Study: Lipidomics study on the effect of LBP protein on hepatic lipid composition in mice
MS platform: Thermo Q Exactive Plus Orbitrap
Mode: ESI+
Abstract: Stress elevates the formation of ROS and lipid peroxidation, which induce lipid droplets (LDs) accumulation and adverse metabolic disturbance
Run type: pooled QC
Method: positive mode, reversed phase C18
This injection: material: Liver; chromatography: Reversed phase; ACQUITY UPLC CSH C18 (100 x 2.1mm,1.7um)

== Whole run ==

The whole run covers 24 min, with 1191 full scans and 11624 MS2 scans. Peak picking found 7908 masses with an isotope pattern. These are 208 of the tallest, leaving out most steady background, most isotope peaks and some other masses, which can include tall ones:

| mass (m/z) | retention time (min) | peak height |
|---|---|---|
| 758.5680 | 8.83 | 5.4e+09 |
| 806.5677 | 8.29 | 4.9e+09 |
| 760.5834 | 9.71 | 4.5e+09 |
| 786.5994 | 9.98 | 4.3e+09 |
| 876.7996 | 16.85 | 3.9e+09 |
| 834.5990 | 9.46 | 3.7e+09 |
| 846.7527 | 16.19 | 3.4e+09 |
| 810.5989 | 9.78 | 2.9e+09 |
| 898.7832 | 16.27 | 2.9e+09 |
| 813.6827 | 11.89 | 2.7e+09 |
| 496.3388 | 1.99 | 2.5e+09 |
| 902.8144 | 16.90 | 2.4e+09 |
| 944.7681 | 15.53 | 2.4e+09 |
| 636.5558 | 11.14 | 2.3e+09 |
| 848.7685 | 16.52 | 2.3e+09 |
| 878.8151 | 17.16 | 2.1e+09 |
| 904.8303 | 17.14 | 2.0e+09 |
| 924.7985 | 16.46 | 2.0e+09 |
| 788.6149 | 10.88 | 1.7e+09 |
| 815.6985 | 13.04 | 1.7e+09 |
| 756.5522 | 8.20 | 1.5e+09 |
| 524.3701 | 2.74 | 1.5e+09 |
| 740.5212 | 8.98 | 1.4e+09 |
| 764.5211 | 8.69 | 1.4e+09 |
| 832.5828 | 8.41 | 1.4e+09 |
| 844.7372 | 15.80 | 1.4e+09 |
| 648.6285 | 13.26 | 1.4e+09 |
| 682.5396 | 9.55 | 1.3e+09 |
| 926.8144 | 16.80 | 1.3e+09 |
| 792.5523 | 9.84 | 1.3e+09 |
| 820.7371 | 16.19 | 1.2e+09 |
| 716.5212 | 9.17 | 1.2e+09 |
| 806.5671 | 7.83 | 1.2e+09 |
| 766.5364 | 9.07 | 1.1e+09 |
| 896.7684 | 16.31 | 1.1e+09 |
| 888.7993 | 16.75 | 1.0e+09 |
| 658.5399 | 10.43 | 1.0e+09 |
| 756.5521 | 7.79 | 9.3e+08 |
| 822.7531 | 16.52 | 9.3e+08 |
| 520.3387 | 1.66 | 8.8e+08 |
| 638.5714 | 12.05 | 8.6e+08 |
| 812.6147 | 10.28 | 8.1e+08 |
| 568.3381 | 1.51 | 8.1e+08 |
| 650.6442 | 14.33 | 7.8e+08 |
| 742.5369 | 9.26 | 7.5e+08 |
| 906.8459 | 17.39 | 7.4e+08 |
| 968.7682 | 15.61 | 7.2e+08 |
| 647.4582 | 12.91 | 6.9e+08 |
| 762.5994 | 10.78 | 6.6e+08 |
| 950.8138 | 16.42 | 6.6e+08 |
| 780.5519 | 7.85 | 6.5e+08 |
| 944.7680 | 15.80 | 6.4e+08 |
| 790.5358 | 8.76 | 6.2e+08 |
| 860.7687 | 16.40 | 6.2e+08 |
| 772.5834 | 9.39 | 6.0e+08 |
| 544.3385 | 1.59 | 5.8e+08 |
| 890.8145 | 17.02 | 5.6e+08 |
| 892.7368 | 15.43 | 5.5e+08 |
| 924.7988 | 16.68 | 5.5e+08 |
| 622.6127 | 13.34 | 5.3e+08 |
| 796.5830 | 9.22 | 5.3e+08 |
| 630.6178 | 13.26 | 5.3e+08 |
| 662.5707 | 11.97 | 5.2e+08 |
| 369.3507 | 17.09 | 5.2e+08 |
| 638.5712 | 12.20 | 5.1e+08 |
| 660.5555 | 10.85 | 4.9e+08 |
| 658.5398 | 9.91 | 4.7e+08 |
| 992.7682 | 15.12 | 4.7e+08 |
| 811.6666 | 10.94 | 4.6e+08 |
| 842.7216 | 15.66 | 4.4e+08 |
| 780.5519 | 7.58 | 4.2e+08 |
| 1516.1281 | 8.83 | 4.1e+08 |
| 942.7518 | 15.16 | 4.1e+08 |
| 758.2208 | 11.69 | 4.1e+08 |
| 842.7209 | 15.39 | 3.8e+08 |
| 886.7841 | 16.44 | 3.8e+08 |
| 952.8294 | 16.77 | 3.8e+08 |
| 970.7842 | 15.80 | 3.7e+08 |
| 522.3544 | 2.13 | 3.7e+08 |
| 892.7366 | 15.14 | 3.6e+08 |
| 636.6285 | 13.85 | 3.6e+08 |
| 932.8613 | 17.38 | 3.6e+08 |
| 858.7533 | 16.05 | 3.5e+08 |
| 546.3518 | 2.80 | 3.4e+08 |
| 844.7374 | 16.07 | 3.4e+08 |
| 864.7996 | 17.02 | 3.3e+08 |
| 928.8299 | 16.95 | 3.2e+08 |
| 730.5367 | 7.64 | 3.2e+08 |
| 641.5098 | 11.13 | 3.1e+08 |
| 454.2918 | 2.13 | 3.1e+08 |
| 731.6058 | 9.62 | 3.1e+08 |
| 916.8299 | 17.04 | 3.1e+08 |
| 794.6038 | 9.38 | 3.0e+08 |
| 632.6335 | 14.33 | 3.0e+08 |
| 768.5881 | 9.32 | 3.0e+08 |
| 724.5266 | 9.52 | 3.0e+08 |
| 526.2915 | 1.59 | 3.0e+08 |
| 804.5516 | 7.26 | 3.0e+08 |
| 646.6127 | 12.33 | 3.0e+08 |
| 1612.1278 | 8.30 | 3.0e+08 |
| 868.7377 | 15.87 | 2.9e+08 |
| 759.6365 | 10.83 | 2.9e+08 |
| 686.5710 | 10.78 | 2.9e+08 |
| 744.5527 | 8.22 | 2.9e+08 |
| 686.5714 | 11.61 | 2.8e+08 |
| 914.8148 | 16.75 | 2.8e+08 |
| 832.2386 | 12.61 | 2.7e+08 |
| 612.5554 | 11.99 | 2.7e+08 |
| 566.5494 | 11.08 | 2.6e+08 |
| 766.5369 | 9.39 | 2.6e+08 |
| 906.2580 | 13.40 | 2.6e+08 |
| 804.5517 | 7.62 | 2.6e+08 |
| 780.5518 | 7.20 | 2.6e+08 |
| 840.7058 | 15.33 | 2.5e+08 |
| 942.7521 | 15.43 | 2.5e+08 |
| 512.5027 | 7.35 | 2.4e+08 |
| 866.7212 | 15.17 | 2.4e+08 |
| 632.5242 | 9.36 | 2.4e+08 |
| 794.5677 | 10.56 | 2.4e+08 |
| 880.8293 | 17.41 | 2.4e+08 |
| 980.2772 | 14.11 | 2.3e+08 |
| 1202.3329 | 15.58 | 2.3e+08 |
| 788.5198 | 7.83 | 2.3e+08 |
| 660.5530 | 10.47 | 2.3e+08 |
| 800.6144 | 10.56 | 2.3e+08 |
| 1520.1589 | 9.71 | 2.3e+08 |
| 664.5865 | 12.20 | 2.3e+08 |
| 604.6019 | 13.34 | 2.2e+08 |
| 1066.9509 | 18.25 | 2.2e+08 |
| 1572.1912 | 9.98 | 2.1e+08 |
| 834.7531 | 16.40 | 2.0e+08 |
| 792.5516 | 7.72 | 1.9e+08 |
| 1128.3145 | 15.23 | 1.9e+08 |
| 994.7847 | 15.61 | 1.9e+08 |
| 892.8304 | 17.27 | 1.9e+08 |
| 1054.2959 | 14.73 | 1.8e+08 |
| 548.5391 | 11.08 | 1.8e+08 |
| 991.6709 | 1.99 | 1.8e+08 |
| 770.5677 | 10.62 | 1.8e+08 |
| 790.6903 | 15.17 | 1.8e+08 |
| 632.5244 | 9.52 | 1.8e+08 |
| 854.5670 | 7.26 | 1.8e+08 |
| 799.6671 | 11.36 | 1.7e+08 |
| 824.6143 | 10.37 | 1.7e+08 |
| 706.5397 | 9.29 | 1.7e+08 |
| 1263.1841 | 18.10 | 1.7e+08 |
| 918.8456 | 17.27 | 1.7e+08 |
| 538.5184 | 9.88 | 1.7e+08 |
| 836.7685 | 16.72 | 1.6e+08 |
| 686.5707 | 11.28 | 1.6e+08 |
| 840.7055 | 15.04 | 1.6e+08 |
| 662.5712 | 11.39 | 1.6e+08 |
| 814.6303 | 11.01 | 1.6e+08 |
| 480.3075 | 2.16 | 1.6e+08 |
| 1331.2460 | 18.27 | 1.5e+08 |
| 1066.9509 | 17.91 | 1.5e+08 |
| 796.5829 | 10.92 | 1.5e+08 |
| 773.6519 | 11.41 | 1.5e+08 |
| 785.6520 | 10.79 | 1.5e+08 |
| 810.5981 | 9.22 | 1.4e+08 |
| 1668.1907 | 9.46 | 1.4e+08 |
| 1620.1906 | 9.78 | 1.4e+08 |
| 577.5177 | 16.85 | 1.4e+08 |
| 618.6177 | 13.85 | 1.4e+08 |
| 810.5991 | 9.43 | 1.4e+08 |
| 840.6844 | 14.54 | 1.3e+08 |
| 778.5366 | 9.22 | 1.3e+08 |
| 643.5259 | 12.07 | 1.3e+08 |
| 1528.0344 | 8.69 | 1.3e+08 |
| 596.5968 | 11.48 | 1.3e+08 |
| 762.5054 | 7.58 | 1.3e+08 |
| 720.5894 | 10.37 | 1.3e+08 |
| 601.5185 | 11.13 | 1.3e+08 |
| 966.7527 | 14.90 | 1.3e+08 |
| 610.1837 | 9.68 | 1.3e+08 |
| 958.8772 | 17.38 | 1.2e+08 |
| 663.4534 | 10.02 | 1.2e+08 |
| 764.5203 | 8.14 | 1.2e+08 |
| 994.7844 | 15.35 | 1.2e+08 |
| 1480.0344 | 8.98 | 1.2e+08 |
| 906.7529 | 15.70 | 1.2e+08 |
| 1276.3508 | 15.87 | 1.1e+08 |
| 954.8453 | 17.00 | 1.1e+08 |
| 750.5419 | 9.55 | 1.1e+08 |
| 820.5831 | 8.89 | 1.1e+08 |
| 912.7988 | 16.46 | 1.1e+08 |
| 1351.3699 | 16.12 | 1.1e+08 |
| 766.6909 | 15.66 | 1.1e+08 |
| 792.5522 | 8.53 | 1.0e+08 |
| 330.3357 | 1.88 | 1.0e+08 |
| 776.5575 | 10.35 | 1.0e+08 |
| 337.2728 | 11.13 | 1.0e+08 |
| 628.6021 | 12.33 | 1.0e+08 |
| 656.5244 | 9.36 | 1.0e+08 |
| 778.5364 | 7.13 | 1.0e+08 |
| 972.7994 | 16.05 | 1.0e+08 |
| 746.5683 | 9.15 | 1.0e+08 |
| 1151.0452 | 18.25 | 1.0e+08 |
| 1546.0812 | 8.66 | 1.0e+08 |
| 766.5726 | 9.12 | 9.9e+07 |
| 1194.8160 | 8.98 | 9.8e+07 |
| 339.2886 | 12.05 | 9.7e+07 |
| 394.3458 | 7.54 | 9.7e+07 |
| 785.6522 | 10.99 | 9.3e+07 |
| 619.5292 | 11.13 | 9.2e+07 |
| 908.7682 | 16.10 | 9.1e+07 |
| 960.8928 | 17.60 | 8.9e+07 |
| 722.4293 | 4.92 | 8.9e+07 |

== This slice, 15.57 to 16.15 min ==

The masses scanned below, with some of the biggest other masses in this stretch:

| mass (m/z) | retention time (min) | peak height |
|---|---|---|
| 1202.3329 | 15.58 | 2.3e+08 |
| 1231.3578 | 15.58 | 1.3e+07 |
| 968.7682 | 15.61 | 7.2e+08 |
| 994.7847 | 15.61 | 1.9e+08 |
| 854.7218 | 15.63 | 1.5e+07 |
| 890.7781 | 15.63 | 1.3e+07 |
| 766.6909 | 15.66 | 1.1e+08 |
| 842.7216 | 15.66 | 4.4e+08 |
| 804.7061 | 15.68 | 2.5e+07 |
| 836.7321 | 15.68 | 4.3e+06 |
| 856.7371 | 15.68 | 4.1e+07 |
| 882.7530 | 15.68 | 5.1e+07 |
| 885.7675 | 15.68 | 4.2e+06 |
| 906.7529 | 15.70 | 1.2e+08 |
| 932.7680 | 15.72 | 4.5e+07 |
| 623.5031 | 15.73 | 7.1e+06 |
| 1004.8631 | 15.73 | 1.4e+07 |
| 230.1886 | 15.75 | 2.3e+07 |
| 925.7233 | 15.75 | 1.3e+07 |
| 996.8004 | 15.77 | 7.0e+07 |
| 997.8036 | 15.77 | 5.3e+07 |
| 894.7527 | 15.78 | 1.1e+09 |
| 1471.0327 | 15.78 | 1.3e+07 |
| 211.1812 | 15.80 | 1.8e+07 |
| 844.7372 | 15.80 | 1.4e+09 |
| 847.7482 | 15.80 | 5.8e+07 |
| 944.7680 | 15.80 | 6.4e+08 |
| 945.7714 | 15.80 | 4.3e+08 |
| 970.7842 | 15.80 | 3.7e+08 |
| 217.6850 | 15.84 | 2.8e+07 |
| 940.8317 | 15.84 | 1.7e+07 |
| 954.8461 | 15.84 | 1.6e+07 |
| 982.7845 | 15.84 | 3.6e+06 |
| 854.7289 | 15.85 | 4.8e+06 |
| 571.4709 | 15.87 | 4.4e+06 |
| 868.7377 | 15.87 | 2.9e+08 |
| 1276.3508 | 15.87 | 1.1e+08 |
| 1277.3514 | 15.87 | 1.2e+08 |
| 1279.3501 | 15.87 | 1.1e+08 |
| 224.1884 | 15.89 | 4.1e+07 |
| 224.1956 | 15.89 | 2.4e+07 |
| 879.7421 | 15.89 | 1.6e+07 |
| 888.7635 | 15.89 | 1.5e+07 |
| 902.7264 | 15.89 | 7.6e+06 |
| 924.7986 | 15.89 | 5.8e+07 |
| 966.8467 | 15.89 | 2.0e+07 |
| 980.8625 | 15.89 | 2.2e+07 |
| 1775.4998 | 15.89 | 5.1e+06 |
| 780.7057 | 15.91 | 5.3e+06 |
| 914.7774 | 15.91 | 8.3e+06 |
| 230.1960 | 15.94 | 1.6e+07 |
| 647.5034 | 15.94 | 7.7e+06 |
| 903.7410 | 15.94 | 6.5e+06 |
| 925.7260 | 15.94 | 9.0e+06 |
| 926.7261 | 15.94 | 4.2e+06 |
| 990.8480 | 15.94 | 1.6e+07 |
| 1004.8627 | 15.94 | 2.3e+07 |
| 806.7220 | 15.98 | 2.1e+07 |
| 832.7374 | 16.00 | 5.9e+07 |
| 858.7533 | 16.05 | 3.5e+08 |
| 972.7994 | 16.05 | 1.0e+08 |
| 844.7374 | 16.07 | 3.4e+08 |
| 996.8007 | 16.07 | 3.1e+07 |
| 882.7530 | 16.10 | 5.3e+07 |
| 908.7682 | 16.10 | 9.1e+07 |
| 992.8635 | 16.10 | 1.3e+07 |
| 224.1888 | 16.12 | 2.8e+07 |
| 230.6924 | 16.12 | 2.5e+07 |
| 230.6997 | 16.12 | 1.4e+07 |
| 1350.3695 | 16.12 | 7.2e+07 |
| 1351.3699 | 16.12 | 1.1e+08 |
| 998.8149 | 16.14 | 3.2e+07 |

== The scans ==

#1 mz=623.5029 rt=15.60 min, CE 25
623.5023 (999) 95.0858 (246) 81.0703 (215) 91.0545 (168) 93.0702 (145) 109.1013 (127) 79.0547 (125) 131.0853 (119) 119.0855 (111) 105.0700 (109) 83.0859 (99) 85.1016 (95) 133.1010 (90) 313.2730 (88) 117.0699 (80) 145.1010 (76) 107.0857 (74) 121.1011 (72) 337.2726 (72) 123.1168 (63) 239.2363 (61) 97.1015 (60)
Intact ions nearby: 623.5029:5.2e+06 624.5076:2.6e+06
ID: Likely formula C41H68O5 ([M+H-H2O]+, ion C41H67O4+). Likely class: Glycerolipids.
Peak assignments:
m/z 623.5023 C41H67O4+ (precursor)
m/z 145.1010 C11H13+
m/z 133.1010 C10H13+
m/z 131.0853 C10H11+
m/z 123.1168 C9H15+
m/z 121.1011 C9H13+
m/z 119.0855 C9H11+
m/z 117.0699 C9H9+
m/z 109.1013 C8H13+
m/z 107.0857 C8H11+
m/z 105.0700 C8H9+
m/z 97.1015 C7H13+
m/z 95.0858 C7H11+
m/z 93.0702 C7H9+
m/z 91.0545 C7H7+
m/z 85.1016 C6H13+
m/z 83.0859 C6H11+
m/z 81.0703 C6H9+
m/z 79.0547 C6H7+

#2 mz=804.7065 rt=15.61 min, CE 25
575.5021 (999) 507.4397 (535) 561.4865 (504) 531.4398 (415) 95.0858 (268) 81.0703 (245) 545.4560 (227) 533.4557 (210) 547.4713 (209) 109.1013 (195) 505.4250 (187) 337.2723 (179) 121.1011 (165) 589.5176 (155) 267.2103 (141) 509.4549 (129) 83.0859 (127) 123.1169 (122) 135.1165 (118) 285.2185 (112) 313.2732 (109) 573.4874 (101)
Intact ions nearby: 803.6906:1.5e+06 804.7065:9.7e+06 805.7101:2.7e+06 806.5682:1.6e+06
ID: Lipid: TG 47:3 (C50H90O6, [M+NH4]+). Only the total of carbons and double bonds is known.
Peak assignments:
m/z 575.5021 C37H67O4+
m/z 573.4874 C37H65O4+
m/z 561.4865 C36H65O4+
m/z 547.4713 C35H63O4+
m/z 545.4560 C35H61O4+
m/z 533.4557 C34H61O4+
m/z 531.4398 C34H59O4+
m/z 507.4397 C32H59O4+
m/z 505.4250 C32H57O4+
m/z 313.2732 C19H37O3+
m/z 267.2103 C20H27+
m/z 135.1165 C10H15+
m/z 123.1169 C9H15+
m/z 121.1011 C9H13+
m/z 109.1013 C8H13+
m/z 95.0858 C7H11+
m/z 83.0859 C6H11+
m/z 81.0703 C6H9+

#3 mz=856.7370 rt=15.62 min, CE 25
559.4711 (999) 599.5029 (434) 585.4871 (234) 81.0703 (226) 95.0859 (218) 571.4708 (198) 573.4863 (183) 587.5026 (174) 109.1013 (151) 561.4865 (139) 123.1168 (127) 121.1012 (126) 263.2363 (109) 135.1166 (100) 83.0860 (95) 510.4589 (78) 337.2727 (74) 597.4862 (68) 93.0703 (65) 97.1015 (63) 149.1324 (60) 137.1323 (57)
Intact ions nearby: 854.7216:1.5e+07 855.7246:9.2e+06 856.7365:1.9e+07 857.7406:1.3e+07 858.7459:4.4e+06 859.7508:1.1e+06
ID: triacylglycerol; TG 51:5; C54H94O6; [M+NH4]+.
Peak assignments:
m/z 599.5029 C39H67O4+
m/z 587.5026 C38H67O4+
m/z 585.4871 C38H65O4+
m/z 571.4708 C37H63O4+
m/z 561.4865 C36H65O4+
m/z 559.4711 C36H63O4+
m/z 149.1324 C11H17+
m/z 137.1323 C10H17+
m/z 135.1166 C10H15+
m/z 123.1168 C9H15+
m/z 121.1012 C9H13+
m/z 109.1013 C8H13+
m/z 97.1015 C7H13+
m/z 95.0859 C7H11+
m/z 93.0703 C7H9+
m/z 83.0860 C6H11+
m/z 81.0703 C6H9+

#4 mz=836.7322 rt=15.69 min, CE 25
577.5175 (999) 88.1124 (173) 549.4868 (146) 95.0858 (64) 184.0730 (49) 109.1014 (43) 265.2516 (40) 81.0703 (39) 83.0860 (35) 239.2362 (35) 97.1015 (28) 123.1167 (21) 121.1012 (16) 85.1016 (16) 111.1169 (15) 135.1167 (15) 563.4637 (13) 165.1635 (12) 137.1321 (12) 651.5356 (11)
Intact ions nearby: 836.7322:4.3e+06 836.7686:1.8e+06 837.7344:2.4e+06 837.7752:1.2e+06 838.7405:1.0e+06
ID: Ion formula probably C51H98NO7+. The call may need more than this one scan.

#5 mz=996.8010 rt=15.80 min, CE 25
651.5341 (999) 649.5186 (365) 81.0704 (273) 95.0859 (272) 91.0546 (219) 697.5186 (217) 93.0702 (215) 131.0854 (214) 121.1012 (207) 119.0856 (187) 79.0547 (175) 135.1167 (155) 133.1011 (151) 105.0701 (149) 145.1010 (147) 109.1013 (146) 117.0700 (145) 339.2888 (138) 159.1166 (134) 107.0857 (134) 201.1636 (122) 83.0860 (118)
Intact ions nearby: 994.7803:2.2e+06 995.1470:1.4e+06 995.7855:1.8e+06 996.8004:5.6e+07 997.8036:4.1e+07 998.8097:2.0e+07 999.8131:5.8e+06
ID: triacylglycerol; TG 62:12; C65H102O6; [M+NH4]+.
Peak assignments:
m/z 697.5186 C47H69O4+
m/z 651.5341 C43H71O4+
m/z 649.5186 C43H69O4+
m/z 339.2888 C21H39O3+
m/z 201.1636 C15H21+
m/z 159.1166 C12H15+
m/z 145.1010 C11H13+
m/z 135.1167 C10H15+
m/z 133.1011 C10H13+
m/z 131.0854 C10H11+
m/z 121.1012 C9H13+
m/z 119.0856 C9H11+
m/z 117.0700 C9H9+
m/z 109.1013 C8H13+
m/z 107.0857 C8H11+
m/z 105.0701 C8H9+
m/z 95.0859 C7H11+
m/z 93.0702 C7H9+
m/z 91.0546 C7H7+
m/z 83.0860 C6H11+
m/z 81.0704 C6H9+
m/z 79.0547 C6H7+

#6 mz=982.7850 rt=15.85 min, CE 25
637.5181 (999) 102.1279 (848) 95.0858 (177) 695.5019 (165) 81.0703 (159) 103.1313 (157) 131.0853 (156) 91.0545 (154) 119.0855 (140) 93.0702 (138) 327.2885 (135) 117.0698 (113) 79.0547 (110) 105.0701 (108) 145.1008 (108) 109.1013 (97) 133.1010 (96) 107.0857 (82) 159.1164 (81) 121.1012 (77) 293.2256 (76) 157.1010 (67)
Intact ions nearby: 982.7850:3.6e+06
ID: Composition C64H104NO6+; not identified further. Likely class: Glycerolipids.
Peak assignments:
m/z 695.5019 C47H67O4+
m/z 637.5181 C42H69O4+
m/z 159.1164 C12H15+
m/z 157.1010 C12H13+
m/z 145.1008 C11H13+
m/z 133.1010 C10H13+
m/z 131.0853 C10H11+
m/z 121.1012 C9H13+
m/z 119.0855 C9H11+
m/z 117.0698 C9H9+
m/z 109.1013 C8H13+
m/z 107.0857 C8H11+
m/z 105.0701 C8H9+
m/z 95.0858 C7H11+
m/z 93.0702 C7H9+
m/z 91.0545 C7H7+
m/z 81.0703 C6H9+
m/z 79.0547 C6H7+

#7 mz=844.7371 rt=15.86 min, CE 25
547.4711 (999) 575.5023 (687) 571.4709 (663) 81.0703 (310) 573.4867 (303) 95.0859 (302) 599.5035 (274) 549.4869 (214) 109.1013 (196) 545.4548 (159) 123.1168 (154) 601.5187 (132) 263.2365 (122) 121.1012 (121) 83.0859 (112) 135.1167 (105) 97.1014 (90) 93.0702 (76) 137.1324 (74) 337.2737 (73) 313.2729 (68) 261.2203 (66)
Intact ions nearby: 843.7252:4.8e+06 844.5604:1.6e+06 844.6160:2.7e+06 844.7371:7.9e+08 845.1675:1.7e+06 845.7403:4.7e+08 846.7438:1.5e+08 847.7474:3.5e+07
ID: triacylglycerol; TG 50:4; C53H94O6; [M+NH4]+.
Peak assignments:
m/z 601.5187 C39H69O4+
m/z 599.5035 C39H67O4+
m/z 575.5023 C37H67O4+
m/z 573.4867 C37H65O4+
m/z 571.4709 C37H63O4+
m/z 549.4869 C35H65O4+
m/z 547.4711 C35H63O4+
m/z 337.2737 C21H37O3+
m/z 263.2365 C18H31O+
m/z 137.1324 C10H17+
m/z 135.1167 C10H15+
m/z 123.1168 C9H15+
m/z 121.1012 C9H13+
m/z 109.1013 C8H13+
m/z 97.1014 C7H13+
m/z 95.0859 C7H11+
m/z 93.0702 C7H9+
m/z 83.0859 C6H11+
m/z 81.0703 C6H9+

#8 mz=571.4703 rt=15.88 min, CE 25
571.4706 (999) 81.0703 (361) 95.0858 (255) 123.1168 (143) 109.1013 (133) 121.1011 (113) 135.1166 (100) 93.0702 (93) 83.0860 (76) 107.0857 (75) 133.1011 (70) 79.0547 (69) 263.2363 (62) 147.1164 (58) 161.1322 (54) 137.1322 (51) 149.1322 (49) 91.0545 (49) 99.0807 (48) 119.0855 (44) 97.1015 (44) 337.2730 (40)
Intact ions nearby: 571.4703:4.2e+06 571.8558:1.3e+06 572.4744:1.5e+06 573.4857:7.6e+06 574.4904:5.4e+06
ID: Composition C35H64NaO4+; not identified further. This ion alone may not settle the call.
Peak assignments:
m/z 571.4706 C35H64NaO4+ (precursor)
m/z 263.2363 C16H32NaO+
m/z 161.1322 C12H17+
m/z 149.1322 C11H17+
m/z 147.1164 C11H15+
m/z 137.1322 C10H17+
m/z 135.1166 C10H15+
m/z 133.1011 C10H13+
m/z 123.1168 C9H15+
m/z 121.1011 C9H13+
m/z 119.0855 C9H11+
m/z 109.1013 C8H13+
m/z 107.0857 C8H11+
m/z 99.0807 C6H11O+
m/z 97.1015 C7H13+
m/z 95.0858 C7H11+
m/z 93.0702 C7H9+
m/z 91.0545 C7H7+
m/z 83.0860 C6H11+
m/z 81.0703 C6H9+
m/z 79.0547 C6H7+

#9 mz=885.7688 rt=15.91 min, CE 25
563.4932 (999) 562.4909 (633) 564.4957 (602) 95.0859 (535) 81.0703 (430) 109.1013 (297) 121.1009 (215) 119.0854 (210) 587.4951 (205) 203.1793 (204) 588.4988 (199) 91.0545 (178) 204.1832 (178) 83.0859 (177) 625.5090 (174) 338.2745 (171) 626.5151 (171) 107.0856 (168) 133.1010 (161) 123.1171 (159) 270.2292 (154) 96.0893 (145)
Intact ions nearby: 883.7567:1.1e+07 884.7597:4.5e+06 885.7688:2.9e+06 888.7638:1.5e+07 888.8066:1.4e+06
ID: By mass alone: 133.1010 C10H13+, 123.1171 C9H15+, 121.1009 C9H13+, 119.0854 C9H11+, 109.1013 C8H13+, 107.0856 C8H11+, 95.0859 C7H11+, 91.0545 C7H7+, 83.0859 C6H11+, 81.0703 C6H9+.

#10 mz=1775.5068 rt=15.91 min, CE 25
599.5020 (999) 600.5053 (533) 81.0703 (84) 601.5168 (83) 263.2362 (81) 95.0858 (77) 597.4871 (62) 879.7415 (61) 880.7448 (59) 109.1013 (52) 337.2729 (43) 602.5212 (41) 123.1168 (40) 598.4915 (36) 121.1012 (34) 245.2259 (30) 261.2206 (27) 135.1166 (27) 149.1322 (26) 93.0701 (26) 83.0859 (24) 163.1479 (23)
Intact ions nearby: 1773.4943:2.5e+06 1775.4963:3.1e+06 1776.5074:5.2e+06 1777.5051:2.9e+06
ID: Composition C114H200NO12+; not identified further. This ion alone may not settle the call. Much of the strong signal is not assigned to this ion.

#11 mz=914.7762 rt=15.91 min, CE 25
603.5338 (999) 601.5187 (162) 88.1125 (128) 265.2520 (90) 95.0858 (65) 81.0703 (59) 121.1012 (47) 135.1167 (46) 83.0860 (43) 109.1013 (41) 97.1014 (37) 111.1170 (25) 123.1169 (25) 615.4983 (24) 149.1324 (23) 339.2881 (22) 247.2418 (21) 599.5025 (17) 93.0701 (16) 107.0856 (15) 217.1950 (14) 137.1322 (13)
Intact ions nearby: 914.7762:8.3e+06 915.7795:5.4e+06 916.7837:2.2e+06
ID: Ion formula probably C57H104NO7+.
Peak assignments:
m/z 603.5338 C39H71O4+
m/z 601.5187 C39H69O4+
m/z 135.1167 C10H15+
m/z 121.1012 C9H13+
m/z 109.1013 C8H13+
m/z 95.0858 C7H11+
m/z 83.0860 C6H11+
m/z 81.0703 C6H9+

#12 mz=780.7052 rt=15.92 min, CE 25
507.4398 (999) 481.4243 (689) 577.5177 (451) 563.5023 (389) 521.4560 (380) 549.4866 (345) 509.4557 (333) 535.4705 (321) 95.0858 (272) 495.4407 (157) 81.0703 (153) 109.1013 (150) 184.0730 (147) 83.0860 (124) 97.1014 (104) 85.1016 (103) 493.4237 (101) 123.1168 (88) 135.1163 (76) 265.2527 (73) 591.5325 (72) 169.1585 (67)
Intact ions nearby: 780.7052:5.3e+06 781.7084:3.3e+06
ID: [M+NH4]+ of TG 45:1, C48H90O6 (rule-based lipid annotation). Sum composition; the individual chains are not resolved.
Peak assignments:
m/z 577.5177 C37H69O4+
m/z 563.5023 C36H67O4+
m/z 549.4866 C35H65O4+
m/z 521.4560 C33H61O4+
m/z 509.4557 C32H61O4+
m/z 507.4398 C32H59O4+
m/z 495.4407 C31H59O4+
m/z 481.4243 C30H57O4+
m/z 265.2527 C18H33O+
m/z 169.1585 C11H21O+
m/z 135.1163 C10H15+
m/z 123.1168 C9H15+
m/z 109.1013 C8H13+
m/z 97.1014 C7H13+
m/z 95.0858 C7H11+
m/z 85.1016 C6H13+
m/z 83.0860 C6H11+
m/z 81.0703 C6H9+

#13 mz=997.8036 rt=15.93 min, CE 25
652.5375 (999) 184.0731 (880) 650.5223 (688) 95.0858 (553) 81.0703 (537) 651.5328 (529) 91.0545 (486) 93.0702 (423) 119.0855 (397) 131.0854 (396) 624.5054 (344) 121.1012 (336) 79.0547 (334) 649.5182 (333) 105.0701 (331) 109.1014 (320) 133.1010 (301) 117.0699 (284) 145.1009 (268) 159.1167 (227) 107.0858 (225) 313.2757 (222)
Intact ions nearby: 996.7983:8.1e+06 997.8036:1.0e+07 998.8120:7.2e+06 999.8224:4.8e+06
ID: By mass alone: 159.1167 C12H15+, 145.1009 C11H13+, 133.1010 C10H13+, 131.0854 C10H11+, 121.1012 C9H13+, 119.0855 C9H11+, 117.0699 C9H9+, 109.1014 C8H13+, 107.0858 C8H11+, 105.0701 C8H9+, 95.0858 C7H11+, 93.0702 C7H9+, 91.0545 C7H7+, 81.0703 C6H9+, 79.0547 C6H7+.

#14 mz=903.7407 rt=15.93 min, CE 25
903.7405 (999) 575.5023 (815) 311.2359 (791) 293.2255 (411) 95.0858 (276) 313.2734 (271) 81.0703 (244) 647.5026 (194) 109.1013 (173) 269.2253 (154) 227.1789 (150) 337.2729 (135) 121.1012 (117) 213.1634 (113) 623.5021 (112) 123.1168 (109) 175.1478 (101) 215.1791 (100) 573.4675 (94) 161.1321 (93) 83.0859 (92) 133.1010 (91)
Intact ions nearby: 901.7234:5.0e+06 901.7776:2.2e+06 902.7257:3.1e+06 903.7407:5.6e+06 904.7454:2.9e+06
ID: Ion formula probably C59H99O6+.
Peak assignments:
m/z 903.7405 C59H99O6+ (precursor)
m/z 647.5026 C43H67O4+
m/z 623.5021 C41H67O4+
m/z 575.5023 C37H67O4+
m/z 573.4675 C40H61O2+
m/z 313.2734 C19H37O3+
m/z 227.1789 C17H23+
m/z 215.1791 C16H23+
m/z 213.1634 C16H21+
m/z 175.1478 C13H19+
m/z 161.1321 C12H17+
m/z 133.1010 C10H13+
m/z 123.1168 C9H15+
m/z 121.1012 C9H13+
m/z 109.1013 C8H13+
m/z 95.0858 C7H11+
m/z 83.0859 C6H11+
m/z 81.0703 C6H9+

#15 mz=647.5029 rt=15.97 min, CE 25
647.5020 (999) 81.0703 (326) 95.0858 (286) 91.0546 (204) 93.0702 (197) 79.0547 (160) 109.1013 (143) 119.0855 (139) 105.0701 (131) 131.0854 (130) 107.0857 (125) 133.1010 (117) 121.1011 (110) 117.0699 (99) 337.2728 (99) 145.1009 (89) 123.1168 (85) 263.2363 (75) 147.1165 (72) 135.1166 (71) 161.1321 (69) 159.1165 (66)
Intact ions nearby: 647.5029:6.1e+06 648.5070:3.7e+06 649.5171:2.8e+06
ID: Likely formula C43H68O5 ([M+H-H2O]+, ion C43H67O4+).
Peak assignments:
m/z 647.5020 C43H67O4+ (precursor)
m/z 161.1321 C12H17+
m/z 159.1165 C12H15+
m/z 147.1165 C11H15+
m/z 145.1009 C11H13+
m/z 135.1166 C10H15+
m/z 133.1010 C10H13+
m/z 131.0854 C10H11+
m/z 123.1168 C9H15+
m/z 121.1011 C9H13+
m/z 119.0855 C9H11+
m/z 117.0699 C9H9+
m/z 109.1013 C8H13+
m/z 107.0857 C8H11+
m/z 105.0701 C8H9+
m/z 95.0858 C7H11+
m/z 93.0702 C7H9+
m/z 91.0546 C7H7+
m/z 81.0703 C6H9+
m/z 79.0547 C6H7+

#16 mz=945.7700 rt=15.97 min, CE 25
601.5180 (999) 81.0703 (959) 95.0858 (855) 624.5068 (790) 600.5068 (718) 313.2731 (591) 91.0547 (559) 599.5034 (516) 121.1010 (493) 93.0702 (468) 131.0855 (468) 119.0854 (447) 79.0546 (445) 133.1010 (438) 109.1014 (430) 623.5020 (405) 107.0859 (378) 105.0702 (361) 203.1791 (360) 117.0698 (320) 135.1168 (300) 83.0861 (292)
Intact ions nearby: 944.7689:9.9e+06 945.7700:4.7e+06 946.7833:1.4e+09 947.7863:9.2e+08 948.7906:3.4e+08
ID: Ion formula probably C61H102NO6+.

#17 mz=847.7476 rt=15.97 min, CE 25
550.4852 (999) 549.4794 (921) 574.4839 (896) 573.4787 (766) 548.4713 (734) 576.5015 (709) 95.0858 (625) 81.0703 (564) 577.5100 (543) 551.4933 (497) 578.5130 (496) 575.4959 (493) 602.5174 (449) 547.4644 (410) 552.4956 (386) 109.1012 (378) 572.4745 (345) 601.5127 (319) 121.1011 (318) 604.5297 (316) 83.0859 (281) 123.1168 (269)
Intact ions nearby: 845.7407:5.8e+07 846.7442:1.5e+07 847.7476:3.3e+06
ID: Composition C52H99N2O6+; not identified further. This ion alone may not settle the call.
Peak assignments:
m/z 604.5297 C38H70NO4+
m/z 602.5174 C38H68NO4+
m/z 578.5130 C36H68NO4+
m/z 577.5100 C36H67NO4+•
m/z 576.5015 C36H66NO4+
m/z 574.4839 C36H64NO4+
m/z 573.4787 C36H63NO4+•
m/z 550.4852 C34H64NO4+
m/z 123.1168 C9H15+
m/z 121.1011 C9H13+
m/z 109.1012 C8H13+
m/z 95.0858 C7H11+
m/z 83.0859 C6H11+
m/z 81.0703 C6H9+

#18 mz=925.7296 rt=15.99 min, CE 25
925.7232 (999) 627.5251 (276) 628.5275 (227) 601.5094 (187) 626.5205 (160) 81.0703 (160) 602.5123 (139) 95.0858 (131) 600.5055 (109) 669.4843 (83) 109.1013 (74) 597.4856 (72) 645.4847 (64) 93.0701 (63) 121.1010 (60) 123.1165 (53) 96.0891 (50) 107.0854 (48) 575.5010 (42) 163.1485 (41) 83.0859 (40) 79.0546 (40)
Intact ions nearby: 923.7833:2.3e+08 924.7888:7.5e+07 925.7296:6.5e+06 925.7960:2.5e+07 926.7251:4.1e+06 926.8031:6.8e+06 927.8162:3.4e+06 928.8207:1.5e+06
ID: By mass alone: 163.1485 C12H19+, 123.1165 C9H15+, 121.1010 C9H13+, 109.1013 C8H13+, 107.0854 C8H11+, 95.0858 C7H11+, 93.0701 C7H9+, 83.0859 C6H11+, 81.0703 C6H9+, 79.0546 C6H7+. The spectrum may be mixed.

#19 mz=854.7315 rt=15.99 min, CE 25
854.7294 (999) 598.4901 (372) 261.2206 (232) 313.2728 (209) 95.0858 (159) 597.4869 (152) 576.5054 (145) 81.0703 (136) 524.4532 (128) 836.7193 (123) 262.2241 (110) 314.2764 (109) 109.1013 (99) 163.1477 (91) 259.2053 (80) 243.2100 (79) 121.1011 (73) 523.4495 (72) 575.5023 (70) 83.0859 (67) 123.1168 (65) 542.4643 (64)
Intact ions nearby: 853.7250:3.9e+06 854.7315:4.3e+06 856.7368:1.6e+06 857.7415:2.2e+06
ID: Ion formula probably C55H97O6+. What was isolated is the M+1 isotope of that ion.

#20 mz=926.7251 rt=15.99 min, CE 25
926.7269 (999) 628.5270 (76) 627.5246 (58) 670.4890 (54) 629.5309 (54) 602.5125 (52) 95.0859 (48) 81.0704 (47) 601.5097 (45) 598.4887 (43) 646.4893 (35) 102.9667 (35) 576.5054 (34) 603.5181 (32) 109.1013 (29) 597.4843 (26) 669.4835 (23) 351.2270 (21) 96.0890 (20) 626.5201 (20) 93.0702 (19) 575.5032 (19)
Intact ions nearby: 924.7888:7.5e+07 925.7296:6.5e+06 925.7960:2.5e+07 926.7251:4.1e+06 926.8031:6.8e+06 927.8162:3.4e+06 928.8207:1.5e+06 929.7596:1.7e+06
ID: Ion formula probably C59H98NaO6+. What was isolated is the M+1 isotope of that ion. The spectrum may be mixed.

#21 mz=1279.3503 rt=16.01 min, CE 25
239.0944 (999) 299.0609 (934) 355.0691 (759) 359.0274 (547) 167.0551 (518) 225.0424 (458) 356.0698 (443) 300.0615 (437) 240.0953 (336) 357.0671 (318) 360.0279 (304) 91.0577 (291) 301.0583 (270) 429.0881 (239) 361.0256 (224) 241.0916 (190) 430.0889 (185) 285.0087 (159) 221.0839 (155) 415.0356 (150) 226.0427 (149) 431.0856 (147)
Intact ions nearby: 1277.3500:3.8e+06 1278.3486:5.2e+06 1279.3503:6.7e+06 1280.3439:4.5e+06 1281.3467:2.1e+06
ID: Reads as siloxane background ion.

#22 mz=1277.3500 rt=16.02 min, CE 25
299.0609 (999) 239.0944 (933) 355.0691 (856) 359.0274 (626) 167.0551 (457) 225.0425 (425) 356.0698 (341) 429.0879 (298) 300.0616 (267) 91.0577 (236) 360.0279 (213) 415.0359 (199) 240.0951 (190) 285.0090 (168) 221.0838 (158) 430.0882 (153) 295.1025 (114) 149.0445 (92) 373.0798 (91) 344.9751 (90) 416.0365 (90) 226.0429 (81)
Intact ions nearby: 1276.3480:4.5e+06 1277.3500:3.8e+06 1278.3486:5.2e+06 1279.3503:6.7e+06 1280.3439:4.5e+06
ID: Reads as siloxane background ion.

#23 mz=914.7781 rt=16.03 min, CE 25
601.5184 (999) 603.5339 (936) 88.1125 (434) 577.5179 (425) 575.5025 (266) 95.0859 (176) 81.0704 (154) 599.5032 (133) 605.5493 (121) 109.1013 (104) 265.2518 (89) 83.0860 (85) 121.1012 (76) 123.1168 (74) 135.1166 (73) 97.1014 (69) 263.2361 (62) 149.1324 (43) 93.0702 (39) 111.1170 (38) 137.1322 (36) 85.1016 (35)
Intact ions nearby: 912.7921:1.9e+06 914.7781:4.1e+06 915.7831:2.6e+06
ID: Composition C57H104NO7+; not identified further. This ion alone may not settle the call.
Peak assignments:
m/z 605.5493 C39H73O4+
m/z 603.5339 C39H71O4+
m/z 601.5184 C39H69O4+
m/z 599.5032 C39H67O4+
m/z 577.5179 C37H69O4+
m/z 575.5025 C37H67O4+
m/z 149.1324 C11H17+
m/z 135.1166 C10H15+
m/z 123.1168 C9H15+
m/z 121.1012 C9H13+
m/z 109.1013 C8H13+
m/z 97.1014 C7H13+
m/z 95.0859 C7H11+
m/z 88.1125 C5H14N+
m/z 83.0860 C6H11+
m/z 81.0704 C6H9+

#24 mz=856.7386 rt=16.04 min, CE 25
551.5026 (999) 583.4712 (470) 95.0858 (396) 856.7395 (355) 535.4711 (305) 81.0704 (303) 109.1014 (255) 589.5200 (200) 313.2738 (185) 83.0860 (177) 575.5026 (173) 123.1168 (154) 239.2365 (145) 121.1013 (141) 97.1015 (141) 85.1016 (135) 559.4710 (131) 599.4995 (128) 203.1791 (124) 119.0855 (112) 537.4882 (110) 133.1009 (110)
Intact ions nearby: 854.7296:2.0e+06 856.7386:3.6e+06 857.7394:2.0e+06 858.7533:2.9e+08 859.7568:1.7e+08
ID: [M+NH4]+ of TG 51:5, C54H94O6 (rule-based lipid annotation). Only the total of carbons and double bonds is known.
Peak assignments:
m/z 856.7395 C54H98NO6+ (precursor)
m/z 589.5200 C38H69O4+
m/z 583.4712 C38H63O4+
m/z 575.5026 C37H67O4+
m/z 559.4710 C36H63O4+
m/z 551.5026 C35H67O4+
m/z 537.4882 C34H65O4+
m/z 535.4711 C34H63O4+
m/z 313.2738 C19H37O3+
m/z 239.2365 C16H31O+
m/z 203.1791 C15H23+
m/z 133.1009 C10H13+
m/z 123.1168 C9H15+
m/z 121.1013 C9H13+
m/z 119.0855 C9H11+
m/z 109.1014 C8H13+
m/z 97.1015 C7H13+
m/z 95.0858 C7H11+
m/z 85.1016 C6H13+
m/z 83.0860 C6H11+
m/z 81.0704 C6H9+

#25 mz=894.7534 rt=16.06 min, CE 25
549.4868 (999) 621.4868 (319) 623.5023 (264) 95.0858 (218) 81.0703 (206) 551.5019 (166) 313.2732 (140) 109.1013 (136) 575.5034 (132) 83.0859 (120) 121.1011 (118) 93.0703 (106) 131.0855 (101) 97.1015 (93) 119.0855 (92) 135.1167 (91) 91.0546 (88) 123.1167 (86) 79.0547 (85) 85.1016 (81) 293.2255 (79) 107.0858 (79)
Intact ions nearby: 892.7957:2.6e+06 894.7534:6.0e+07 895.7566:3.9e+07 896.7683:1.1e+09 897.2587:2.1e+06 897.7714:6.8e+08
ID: Level 3: TG 54:7 | C57H96O6 | [M+NH4]+.
Peak assignments:
m/z 623.5023 C41H67O4+
m/z 621.4868 C41H65O4+
m/z 575.5034 C37H67O4+
m/z 549.4868 C35H65O4+
m/z 313.2732 C19H37O3+
m/z 135.1167 C10H15+
m/z 131.0855 C10H11+
m/z 123.1167 C9H15+
m/z 121.1011 C9H13+
m/z 119.0855 C9H11+
m/z 109.1013 C8H13+
m/z 107.0858 C8H11+
m/z 97.1015 C7H13+
m/z 95.0858 C7H11+
m/z 93.0703 C7H9+
m/z 91.0546 C7H7+
m/z 85.1016 C6H13+
m/z 83.0859 C6H11+
m/z 81.0703 C6H9+
m/z 79.0547 C6H7+

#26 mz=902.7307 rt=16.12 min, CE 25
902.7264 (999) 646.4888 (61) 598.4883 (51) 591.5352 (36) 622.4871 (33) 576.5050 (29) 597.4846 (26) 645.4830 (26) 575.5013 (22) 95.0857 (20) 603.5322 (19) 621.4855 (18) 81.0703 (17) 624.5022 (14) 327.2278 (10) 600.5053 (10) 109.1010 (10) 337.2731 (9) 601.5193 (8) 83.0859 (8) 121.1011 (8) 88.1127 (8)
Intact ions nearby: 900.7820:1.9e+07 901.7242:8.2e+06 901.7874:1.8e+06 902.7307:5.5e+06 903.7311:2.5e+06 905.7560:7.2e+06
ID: Ion formula probably C57H98NaO6+. What was isolated is the M+1 isotope of that ion.

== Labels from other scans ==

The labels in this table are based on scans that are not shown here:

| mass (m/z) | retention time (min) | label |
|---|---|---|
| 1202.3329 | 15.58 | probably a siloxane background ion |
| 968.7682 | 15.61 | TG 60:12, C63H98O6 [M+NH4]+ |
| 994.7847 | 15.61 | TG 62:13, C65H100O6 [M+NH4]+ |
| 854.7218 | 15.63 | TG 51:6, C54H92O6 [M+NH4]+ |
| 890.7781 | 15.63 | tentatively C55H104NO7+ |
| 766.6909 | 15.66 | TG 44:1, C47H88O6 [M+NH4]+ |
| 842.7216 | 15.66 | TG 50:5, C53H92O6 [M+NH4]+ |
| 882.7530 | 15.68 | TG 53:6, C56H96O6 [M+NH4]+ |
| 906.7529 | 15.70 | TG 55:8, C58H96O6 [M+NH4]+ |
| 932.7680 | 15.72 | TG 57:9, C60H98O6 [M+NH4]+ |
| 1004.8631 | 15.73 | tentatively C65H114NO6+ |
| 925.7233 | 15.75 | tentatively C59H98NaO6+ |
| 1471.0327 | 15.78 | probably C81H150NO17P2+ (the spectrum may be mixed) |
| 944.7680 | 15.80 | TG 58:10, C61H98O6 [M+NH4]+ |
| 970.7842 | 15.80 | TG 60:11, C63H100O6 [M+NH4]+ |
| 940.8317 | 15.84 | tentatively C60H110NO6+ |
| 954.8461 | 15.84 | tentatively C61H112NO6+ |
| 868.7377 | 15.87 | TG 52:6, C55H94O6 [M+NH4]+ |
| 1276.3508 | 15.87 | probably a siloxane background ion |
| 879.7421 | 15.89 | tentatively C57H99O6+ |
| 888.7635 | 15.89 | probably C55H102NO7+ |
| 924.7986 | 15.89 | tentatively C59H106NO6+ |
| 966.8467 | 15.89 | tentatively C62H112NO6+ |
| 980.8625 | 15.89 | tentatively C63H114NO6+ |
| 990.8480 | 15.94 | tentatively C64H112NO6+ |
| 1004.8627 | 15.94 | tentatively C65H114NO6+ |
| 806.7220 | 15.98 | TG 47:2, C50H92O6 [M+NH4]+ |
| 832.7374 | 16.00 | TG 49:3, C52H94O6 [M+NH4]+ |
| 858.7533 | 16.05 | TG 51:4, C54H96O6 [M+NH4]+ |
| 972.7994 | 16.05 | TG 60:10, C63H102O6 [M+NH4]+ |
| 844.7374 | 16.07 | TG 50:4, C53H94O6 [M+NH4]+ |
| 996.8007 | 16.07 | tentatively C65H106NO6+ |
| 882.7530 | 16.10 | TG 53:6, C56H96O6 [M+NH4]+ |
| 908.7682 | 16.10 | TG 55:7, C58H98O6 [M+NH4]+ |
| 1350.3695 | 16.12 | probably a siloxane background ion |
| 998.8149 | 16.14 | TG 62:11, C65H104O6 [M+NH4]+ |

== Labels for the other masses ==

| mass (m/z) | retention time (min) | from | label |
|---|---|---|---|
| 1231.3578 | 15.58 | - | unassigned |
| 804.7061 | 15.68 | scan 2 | TG 47:3, C50H90O6 [M+NH4]+ |
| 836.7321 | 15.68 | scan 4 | tentatively C51H98NO7+ |
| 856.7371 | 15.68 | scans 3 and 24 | TG 51:5, C54H94O6 [M+NH4]+ |
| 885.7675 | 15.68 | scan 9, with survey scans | probably an isotope peak of 882.7530 |
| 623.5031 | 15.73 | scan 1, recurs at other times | probably C41H68O5 [M+H-H2O]+ (perhaps background, or a peak's tail) |
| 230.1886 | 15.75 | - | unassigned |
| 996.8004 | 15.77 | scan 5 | TG 62:12, C65H102O6 [M+NH4]+ |
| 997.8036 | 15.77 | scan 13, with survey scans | probably an isotope peak of 996.8004 |
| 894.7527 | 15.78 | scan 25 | TG 54:7, C57H96O6 [M+NH4]+ |
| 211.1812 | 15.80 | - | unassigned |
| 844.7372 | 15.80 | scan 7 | TG 50:4, C53H94O6 [M+NH4]+ |
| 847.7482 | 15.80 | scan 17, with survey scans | probably an isotope peak of 844.7372, and not the ion that its scan alone suggests |
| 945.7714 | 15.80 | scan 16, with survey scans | probably an isotope peak of 944.7680 |
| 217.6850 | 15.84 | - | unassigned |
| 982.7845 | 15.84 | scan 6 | C64H104NO6+ |
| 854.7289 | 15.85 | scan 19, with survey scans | probably an isotope peak of 853.7266 |
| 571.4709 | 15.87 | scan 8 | probably C35H64NaO4+ |
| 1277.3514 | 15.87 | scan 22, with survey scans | probably an isotope peak of 1276.3508 |
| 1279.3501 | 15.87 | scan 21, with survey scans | probably an isotope peak of 1278.3503 |
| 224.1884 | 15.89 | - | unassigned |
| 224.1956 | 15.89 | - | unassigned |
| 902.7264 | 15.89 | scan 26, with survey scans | probably an isotope peak of 901.7222 |
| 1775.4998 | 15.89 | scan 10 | probably C114H200NO12+ (the spectrum may be mixed) |
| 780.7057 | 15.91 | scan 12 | TG 45:1, C48H90O6 [M+NH4]+ |
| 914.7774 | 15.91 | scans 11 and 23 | tentatively C57H104NO7+ |
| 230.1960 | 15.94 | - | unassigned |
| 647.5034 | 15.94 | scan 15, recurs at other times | probably C43H68O5 [M+H-H2O]+ (perhaps background, or a peak's tail) |
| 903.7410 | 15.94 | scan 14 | tentatively C59H99O6+ |
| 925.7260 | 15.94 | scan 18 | unassigned |
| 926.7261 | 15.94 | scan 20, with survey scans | probably an isotope peak of 925.7260 |
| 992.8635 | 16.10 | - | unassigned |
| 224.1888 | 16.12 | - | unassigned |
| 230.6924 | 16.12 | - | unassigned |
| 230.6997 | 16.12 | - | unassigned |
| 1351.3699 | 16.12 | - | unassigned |